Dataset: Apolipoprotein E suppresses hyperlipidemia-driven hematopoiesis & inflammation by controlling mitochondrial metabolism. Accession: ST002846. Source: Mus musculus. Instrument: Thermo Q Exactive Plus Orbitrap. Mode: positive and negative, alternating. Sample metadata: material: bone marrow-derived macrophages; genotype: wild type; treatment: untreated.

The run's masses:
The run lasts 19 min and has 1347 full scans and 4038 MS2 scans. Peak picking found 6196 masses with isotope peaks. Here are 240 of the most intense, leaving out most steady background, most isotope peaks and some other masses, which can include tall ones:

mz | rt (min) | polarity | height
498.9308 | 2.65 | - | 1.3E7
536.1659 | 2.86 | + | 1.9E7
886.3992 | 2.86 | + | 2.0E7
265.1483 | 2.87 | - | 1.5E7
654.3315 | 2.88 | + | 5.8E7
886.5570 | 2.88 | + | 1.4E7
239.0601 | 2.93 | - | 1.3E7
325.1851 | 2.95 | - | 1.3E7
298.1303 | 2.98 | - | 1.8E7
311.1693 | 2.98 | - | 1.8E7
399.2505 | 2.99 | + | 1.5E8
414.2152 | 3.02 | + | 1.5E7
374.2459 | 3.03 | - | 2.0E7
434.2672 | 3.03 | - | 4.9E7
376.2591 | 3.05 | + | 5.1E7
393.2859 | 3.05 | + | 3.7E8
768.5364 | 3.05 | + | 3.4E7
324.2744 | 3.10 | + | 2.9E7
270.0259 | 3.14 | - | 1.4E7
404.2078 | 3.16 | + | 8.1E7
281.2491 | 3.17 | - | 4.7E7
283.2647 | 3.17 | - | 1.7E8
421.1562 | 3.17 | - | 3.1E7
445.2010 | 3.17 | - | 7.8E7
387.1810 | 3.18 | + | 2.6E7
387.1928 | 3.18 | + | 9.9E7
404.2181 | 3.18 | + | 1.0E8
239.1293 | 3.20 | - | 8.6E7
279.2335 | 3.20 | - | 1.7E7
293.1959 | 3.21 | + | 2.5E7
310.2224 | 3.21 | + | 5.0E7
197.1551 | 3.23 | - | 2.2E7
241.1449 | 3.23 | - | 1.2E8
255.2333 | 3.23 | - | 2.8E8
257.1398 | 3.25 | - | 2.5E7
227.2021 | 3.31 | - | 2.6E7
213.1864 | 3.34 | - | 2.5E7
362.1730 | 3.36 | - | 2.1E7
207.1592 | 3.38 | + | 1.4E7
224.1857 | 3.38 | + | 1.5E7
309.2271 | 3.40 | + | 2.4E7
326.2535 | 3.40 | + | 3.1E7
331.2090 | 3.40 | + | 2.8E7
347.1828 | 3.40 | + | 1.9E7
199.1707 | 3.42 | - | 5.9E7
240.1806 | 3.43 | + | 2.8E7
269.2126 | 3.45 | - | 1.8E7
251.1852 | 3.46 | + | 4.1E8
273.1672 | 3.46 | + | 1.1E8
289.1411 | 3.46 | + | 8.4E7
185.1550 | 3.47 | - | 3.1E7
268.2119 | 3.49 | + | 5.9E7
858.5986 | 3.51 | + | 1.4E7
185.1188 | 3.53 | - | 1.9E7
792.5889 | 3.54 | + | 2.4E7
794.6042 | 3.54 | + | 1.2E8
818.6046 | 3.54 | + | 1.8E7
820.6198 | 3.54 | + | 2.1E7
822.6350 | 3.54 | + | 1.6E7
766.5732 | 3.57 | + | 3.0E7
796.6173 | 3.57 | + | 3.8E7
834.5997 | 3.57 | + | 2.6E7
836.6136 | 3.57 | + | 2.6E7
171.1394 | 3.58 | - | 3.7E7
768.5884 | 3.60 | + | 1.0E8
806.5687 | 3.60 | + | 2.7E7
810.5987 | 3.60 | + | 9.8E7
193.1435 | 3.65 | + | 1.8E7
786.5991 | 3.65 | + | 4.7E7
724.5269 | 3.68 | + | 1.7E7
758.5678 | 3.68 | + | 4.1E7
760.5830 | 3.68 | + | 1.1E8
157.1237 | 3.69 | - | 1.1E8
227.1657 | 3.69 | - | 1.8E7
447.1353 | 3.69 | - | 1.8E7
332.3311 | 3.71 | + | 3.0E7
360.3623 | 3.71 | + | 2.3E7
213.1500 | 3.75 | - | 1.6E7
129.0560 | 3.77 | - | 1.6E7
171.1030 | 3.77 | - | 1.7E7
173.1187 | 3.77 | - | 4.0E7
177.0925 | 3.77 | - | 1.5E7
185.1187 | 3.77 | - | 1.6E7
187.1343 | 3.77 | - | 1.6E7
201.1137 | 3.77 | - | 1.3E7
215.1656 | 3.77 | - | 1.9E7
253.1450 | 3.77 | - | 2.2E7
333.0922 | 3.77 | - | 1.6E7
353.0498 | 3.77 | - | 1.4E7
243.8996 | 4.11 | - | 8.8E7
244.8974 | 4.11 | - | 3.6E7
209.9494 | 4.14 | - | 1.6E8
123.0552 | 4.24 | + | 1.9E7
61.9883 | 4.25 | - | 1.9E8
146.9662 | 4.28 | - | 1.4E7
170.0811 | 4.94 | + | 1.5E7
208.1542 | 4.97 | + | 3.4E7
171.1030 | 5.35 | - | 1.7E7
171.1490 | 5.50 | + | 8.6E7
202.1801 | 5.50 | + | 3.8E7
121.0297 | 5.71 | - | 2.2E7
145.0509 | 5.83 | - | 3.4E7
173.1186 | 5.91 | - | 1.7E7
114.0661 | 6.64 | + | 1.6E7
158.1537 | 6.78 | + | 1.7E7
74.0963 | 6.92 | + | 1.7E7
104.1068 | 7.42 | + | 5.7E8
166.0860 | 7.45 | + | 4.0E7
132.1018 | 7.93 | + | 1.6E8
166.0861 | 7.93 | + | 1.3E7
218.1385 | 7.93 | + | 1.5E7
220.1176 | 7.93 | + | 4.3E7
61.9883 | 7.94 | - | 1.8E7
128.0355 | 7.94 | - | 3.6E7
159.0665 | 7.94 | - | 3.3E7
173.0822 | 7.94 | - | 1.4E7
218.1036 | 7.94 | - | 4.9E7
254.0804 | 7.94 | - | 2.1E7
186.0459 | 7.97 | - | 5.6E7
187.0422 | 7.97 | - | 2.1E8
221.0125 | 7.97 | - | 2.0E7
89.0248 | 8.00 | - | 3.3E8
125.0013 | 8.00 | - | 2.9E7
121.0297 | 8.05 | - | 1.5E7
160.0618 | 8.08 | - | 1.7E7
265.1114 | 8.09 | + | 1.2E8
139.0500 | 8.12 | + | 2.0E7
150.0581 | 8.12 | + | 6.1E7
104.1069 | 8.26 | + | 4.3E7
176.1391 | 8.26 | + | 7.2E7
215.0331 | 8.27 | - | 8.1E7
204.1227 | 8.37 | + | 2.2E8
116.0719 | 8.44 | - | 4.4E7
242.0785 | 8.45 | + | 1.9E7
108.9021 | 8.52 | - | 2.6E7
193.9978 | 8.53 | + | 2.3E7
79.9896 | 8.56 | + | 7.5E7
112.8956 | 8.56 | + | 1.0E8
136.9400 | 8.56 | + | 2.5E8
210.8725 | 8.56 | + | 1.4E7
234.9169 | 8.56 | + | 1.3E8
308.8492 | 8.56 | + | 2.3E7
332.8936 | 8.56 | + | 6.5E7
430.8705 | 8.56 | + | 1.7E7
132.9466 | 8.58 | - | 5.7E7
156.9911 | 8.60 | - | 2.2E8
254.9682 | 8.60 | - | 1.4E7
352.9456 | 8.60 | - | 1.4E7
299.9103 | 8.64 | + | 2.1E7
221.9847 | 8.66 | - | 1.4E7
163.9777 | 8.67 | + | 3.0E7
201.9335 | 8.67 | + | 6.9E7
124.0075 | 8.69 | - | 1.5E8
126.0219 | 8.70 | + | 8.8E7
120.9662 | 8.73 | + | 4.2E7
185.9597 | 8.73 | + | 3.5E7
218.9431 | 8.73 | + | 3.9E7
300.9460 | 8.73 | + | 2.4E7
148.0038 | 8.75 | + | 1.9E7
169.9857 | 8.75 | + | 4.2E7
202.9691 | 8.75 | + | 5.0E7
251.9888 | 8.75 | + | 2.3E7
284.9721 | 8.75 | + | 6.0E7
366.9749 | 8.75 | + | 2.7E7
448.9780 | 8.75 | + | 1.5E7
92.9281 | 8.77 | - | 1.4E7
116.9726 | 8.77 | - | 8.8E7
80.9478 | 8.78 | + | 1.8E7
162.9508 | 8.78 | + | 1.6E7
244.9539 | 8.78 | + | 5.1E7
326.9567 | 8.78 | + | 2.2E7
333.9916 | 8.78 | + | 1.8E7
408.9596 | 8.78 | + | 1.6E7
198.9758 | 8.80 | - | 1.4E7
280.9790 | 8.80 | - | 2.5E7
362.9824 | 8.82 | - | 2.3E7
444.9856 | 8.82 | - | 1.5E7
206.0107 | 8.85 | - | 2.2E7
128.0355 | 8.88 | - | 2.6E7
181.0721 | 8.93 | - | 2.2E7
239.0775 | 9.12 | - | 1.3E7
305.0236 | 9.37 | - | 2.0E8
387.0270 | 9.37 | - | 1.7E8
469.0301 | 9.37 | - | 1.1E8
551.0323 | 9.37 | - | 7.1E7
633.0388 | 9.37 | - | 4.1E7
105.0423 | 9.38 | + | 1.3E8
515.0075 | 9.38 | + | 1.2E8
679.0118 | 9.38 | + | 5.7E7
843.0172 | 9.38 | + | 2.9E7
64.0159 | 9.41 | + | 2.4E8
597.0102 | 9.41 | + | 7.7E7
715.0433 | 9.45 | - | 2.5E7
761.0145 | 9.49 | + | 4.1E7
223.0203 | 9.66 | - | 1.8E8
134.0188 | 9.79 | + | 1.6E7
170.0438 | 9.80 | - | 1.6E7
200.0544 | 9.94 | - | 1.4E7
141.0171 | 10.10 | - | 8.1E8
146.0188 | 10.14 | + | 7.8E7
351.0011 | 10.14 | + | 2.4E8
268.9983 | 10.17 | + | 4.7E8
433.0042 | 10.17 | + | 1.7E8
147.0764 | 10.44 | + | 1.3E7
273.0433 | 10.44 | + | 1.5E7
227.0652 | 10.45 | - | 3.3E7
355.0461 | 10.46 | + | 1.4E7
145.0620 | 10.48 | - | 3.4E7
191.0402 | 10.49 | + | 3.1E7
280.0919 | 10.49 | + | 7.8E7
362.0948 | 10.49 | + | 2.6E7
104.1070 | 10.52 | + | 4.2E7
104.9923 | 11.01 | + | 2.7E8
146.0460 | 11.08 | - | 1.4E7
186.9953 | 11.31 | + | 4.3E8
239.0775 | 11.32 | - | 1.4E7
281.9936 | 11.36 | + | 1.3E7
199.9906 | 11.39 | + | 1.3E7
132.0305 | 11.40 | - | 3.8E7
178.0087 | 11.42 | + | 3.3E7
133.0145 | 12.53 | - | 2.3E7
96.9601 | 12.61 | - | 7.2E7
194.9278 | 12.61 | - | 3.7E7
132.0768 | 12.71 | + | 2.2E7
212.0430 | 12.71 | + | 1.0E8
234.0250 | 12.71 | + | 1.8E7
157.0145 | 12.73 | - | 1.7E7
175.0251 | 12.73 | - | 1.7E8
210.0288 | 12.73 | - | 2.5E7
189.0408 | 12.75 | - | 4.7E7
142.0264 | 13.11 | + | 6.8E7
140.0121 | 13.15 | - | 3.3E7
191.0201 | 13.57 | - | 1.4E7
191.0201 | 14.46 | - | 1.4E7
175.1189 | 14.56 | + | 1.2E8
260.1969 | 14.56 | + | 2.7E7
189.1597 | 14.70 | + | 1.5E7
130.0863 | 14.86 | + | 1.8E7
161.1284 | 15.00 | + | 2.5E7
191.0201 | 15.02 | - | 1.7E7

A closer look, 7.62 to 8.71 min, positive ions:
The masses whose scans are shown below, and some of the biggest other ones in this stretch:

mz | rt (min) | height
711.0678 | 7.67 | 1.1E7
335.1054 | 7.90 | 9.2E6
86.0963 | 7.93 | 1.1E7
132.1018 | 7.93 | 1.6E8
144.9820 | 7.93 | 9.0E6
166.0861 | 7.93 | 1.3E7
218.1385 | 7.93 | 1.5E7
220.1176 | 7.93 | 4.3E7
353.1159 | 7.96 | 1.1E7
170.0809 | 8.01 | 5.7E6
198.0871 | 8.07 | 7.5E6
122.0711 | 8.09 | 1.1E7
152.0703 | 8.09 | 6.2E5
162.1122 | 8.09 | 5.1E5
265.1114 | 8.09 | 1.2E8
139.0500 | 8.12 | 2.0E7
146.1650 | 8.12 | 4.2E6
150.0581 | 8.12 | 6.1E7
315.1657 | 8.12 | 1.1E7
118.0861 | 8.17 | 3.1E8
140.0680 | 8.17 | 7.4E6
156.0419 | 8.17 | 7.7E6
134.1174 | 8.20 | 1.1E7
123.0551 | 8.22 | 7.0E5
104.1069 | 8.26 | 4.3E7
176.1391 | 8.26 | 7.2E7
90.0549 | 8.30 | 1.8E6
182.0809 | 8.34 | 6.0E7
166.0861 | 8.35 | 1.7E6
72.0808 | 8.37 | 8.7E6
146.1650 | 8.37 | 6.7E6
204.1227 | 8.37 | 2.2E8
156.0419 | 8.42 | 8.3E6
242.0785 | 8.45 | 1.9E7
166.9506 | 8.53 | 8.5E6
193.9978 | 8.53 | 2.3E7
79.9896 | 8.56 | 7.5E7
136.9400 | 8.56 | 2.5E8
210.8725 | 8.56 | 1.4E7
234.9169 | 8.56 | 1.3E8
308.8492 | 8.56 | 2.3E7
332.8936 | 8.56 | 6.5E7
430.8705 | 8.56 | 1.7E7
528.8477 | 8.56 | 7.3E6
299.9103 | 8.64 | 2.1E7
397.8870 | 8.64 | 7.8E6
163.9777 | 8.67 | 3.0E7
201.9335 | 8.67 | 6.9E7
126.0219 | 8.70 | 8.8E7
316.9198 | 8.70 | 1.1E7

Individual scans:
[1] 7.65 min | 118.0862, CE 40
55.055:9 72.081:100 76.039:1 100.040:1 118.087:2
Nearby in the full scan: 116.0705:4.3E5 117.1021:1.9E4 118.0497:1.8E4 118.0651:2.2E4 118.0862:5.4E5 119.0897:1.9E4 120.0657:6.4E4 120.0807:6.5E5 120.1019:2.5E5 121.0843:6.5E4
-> Assigned ions: 72.081 C4H10N+, 55.055 C4H7+. Composition C5H12NO2+; not identified further.

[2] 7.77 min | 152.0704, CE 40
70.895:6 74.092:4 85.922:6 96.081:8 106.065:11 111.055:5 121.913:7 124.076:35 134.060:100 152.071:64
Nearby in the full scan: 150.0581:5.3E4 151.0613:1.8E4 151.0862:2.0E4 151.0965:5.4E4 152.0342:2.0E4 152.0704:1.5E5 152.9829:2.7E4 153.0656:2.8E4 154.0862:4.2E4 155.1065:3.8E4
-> Fragment formulas: 134.060 C8H8NO+, 124.076 C7H10NO+, 106.065 C7H8N+. Composition C8H10NO2+; not identified further.

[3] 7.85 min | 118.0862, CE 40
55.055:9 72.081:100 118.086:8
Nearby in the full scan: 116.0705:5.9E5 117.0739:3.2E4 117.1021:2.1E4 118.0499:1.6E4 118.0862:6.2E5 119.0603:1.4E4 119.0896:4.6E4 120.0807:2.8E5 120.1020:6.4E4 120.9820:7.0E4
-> Fragment formulas: 72.081 C4H10N+, 55.055 C4H7+. Composition C5H12NO2+; not identified further. Class: Carboxylic acids and derivatives.

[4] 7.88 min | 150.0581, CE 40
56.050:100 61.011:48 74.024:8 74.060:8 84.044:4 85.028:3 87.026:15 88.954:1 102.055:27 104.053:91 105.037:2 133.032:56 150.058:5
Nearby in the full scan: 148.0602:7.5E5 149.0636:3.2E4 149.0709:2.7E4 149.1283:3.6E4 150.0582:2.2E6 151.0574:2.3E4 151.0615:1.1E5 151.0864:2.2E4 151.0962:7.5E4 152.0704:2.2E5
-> Assigned ions: 133.032 C5H9O2S+, 104.053 C4H10NS+, 102.055 C4H8NO2+, 87.026 C4H7S+, 61.011 C2H5S+, 56.050 C3H6N+. Level 2: Methionine | C5H11NO2S | [M+H]+ | CSCCC(N)C(=O)O

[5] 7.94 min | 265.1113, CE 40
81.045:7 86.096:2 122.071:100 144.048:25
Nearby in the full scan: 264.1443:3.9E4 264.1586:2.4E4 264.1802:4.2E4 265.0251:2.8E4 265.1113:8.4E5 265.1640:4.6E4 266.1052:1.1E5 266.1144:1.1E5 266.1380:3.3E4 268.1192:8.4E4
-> Peaks explained: 144.048 C6H10NOS+, 122.071 C6H8N3+, 81.045 C4H5N2+. Composition C12H17N4OS+; not identified further. Class: Diazines.

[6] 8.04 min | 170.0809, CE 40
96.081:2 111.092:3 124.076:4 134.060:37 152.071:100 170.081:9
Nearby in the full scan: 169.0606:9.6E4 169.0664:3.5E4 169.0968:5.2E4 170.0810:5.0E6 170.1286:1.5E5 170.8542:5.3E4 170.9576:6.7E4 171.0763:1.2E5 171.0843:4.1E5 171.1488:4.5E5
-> Losses from the precursor: H2O to 152.071, 2 H2O to 134.060. [M+H]+ of C8H11NO3; probably pyridoxine, Cc1ncc(CO)c(CO)c1O or a near isomer. Class: Pyridines and derivatives.
Possible structures for C8H11NO3 [M+H]+ (probability): pyridoxine, Cc1ncc(CO)c(CO)c1O (0.46); something else (0.54)

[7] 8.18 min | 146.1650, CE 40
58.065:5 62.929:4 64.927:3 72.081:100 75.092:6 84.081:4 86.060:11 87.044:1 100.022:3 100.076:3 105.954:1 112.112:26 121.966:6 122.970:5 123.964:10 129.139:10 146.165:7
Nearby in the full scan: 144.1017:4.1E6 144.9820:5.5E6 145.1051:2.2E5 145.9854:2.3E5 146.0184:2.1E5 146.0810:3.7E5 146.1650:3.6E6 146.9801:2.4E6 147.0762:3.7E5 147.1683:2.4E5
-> Fragments: 129.139 C7H17N2+, 75.092 C3H11N2+, 72.081 C4H10N+. Putatively spermidine (C7H19N3, [M+H]+): NCCCCNCCCN

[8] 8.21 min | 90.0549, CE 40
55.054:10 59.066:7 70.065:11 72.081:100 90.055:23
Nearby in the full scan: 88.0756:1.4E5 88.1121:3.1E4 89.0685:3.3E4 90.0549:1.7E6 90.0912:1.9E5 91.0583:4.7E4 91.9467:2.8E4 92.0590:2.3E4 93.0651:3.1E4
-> Composition C3H8NO2+; not identified further. Much of the strong signal is not assigned to this ion.

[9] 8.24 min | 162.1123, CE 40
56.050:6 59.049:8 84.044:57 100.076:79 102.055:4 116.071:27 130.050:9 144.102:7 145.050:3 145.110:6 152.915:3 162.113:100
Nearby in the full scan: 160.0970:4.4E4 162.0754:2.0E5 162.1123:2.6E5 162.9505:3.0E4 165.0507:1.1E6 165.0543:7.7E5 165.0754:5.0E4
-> Assigned ions: 116.071 C5H10NO2+, 100.076 C5H10NO+, 84.044 C4H6NO+. Composition C7H16NO3+; not identified further.

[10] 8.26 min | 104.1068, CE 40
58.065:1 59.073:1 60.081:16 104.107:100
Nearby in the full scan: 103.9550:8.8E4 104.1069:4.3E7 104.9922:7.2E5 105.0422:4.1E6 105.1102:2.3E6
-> Fragment formulas: 60.081 C3H10N+, 58.065 C3H8N+. Tentatively Choline, C[N+](C)(C)CCO (C5H14NO, [M]+). Class: Organonitrogen compounds.
Possible structures for C5H14NO [M]+ (probability): Choline, C[N+](C)(C)CCO (0.62); something else (0.38)

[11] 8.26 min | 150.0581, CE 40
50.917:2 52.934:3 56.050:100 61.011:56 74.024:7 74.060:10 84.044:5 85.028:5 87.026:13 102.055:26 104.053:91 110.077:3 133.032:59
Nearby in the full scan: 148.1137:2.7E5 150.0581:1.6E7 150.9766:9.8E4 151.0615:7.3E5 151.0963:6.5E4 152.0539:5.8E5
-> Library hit: Methionine; C5H11NO2S; [M+H]+; OC(=O)C(N)CCSC.

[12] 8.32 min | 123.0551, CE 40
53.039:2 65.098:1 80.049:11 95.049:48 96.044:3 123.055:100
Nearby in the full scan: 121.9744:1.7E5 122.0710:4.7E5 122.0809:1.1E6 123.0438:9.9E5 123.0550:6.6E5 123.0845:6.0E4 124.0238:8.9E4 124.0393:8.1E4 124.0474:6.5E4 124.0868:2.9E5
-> Assigned ions: 96.044 C5H6NO+, 80.049 C5H6N+. Composition C6H7N2O+; not identified further. The spectrum may be mixed.

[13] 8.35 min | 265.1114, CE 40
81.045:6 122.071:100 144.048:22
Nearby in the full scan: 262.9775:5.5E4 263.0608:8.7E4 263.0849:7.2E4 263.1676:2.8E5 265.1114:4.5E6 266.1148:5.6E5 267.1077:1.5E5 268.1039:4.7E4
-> Fragment formulas: 144.048 C6H10NOS+, 122.071 C6H8N3+, 81.045 C4H5N2+. Composition C12H17N4OS+; not identified further.

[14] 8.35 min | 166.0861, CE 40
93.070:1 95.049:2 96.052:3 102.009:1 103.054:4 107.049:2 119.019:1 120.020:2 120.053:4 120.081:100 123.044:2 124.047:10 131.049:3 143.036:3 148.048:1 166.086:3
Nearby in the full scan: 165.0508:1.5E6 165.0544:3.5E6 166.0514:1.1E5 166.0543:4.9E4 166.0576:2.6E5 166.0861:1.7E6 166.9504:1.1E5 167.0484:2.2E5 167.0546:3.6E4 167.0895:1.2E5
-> Fragments: 131.049 C9H7O+, 120.081 C8H10N+, 103.054 C8H7+. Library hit: Phenylalanine; C9H11NO2; [M+H]+; NC(Cc1ccccc1)C(=O)O.

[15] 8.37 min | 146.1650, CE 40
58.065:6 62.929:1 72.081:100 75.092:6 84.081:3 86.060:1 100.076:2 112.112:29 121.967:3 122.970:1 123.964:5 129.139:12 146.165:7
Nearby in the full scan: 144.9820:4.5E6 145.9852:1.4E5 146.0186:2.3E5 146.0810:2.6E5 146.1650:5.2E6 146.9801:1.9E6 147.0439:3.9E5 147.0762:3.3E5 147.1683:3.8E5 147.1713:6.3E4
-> Fragments: 129.139 C7H17N2+, 72.081 C4H10N+, 58.065 C3H8N+. [M+H]+ of spermidine (C7H19N3); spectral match. C(CN)CCNCCCN A positional isomer or stereoisomer could give the same spectrum. Compound class: Organic nitrogen compounds / Organonitrogen compounds.

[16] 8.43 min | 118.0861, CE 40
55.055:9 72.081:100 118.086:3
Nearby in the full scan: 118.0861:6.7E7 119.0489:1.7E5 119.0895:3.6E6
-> Fragment formulas: 72.081 C4H10N+, 55.055 C4H7+. Composition C5H12NO2+; not identified further.

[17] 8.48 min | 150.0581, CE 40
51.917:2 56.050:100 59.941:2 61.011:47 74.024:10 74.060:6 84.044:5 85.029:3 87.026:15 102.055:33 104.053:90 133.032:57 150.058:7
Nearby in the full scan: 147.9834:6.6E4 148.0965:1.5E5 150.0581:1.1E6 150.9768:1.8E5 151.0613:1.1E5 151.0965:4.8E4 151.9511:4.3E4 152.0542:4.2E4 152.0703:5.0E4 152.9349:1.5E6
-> Losses: H3N (ammonia) to 133.032, CH2O2 (formic acid (or H2O + CO)) to 104.053. Neutral formula C5H11NO2S ([M+H]+); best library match Methionine, SMILES C(CC(N)C(=O)O)SC.

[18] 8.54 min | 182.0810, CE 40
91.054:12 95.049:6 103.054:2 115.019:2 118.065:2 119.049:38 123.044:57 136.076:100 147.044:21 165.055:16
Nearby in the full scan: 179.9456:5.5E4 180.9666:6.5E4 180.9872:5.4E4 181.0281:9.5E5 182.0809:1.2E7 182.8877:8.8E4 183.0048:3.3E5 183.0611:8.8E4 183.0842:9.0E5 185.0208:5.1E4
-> Assigned ions: 136.076 C8H10NO+, 123.044 C7H7O2+, 119.049 C8H7O+. [M+H]+ of Tyrosine (C9H11NO3); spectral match. NC(Cc1ccc(O)cc1)C(=O)O. Class: Organic acids and derivatives / Carboxylic acids and derivatives.

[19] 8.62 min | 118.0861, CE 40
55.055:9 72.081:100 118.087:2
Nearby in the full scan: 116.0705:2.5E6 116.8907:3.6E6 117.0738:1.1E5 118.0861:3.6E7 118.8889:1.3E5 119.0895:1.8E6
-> Fragments: 72.081 C4H10N+, 55.055 C4H7+. Composition C5H12NO2+; not identified further. Class: Carboxylic acids and derivatives.

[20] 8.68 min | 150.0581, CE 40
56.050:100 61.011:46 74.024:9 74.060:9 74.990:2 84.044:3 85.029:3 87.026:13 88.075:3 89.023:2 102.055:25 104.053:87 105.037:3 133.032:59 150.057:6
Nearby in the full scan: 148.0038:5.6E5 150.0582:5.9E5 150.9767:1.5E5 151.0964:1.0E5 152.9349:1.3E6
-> The precursor loses H3N (ammonia) to 133.032, CH2O2 (formic acid (or H2O + CO)) to 104.053, CH4S (methanethiol) to 102.055. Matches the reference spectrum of Methionine. Formula C5H11NO2S, ion [M+H]+, structure CSCCC(N)C(=O)O. Belongs to Carboxylic acids and derivatives.

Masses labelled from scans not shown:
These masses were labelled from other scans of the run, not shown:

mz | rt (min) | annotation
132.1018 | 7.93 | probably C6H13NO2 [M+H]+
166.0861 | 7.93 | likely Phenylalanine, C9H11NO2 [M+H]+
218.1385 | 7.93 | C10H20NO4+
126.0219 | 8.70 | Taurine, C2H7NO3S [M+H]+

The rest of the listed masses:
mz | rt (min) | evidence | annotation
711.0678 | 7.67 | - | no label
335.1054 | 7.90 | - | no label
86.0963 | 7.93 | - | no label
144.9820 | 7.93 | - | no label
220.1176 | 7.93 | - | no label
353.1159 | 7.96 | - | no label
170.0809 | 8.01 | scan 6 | likely pyridoxine or an isomer, C8H11NO3 [M+H]+
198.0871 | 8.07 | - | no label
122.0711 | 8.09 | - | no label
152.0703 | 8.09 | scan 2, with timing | probably [M+H-H2O]+ of the molecule that gives 170.0809 (likely pyridoxine or an isomer)
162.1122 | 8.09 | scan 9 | C7H16NO3+
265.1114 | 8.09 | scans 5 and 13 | C12H17N4OS+
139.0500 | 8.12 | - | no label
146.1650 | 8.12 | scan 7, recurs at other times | putatively spermidine, C7H19N3 [M+H]+ (perhaps background, or a peak's tail)
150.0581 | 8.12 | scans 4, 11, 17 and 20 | putatively Methionine, C5H11NO2S [M+H]+
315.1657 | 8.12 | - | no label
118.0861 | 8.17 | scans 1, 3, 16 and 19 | C5H12NO2+, which with 140.0680 and 156.0419 fits [M+H]+ of C5H11NO2
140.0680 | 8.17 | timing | probably [M+Na]+ of the molecule that gives 118.0861 (C5H11NO2)
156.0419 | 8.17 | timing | probably [M+K]+ of the molecule that gives 118.0861 (C5H11NO2)
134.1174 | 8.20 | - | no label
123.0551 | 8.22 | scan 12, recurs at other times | probably C6H7N2O+ (the spectrum may be mixed) (perhaps background, or a peak's tail)
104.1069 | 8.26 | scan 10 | tentatively Choline, C5H14NO [M]+
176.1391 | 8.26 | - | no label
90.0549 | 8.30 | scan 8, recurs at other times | probably C3H8NO2+ (the spectrum may be mixed) (perhaps background, or a peak's tail)
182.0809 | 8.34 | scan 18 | putatively Tyrosine, C9H11NO3 [M+H]+
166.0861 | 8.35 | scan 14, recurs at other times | putatively Phenylalanine, C9H11NO2 [M+H]+ (perhaps background, or a peak's tail)
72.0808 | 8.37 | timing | probably an in-source fragment of the molecule that gives 146.1650 (putatively spermidine)
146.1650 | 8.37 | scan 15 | putatively spermidine, C7H19N3 [M+H]+
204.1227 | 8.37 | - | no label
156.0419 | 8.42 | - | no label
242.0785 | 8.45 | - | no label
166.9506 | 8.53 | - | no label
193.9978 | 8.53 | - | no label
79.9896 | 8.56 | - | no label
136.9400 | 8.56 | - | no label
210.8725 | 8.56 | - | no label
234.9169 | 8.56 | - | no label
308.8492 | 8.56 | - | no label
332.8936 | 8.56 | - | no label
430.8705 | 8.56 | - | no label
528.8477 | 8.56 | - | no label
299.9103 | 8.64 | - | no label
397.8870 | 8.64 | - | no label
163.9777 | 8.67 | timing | probably [M+K]+ of the molecule that gives 126.0219 (Taurine)
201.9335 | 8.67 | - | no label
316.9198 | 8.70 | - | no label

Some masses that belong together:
- At 8.01 min, 2 masses probably come from one molecule, likely pyridoxine or an isomer (C8H11NO3): 170.0809 [M+H]+ and 152.0703 [M+H-H2O]+.
- At 8.17 min, 3 masses probably come from one molecule, C5H11NO2: 118.0861 [M+H]+, 140.0680 [M+Na]+ and 156.0419 [M+K]+.
- At 8.37 min, 2 masses probably come from one molecule, putatively spermidine (C7H19N3): 146.1650 [M+H]+ and 72.0808 fragment.
- At 8.70 min, 2 masses probably come from one molecule, Taurine (C2H7NO3S): 126.0219 [M+H]+ and 163.9777 [M+K]+.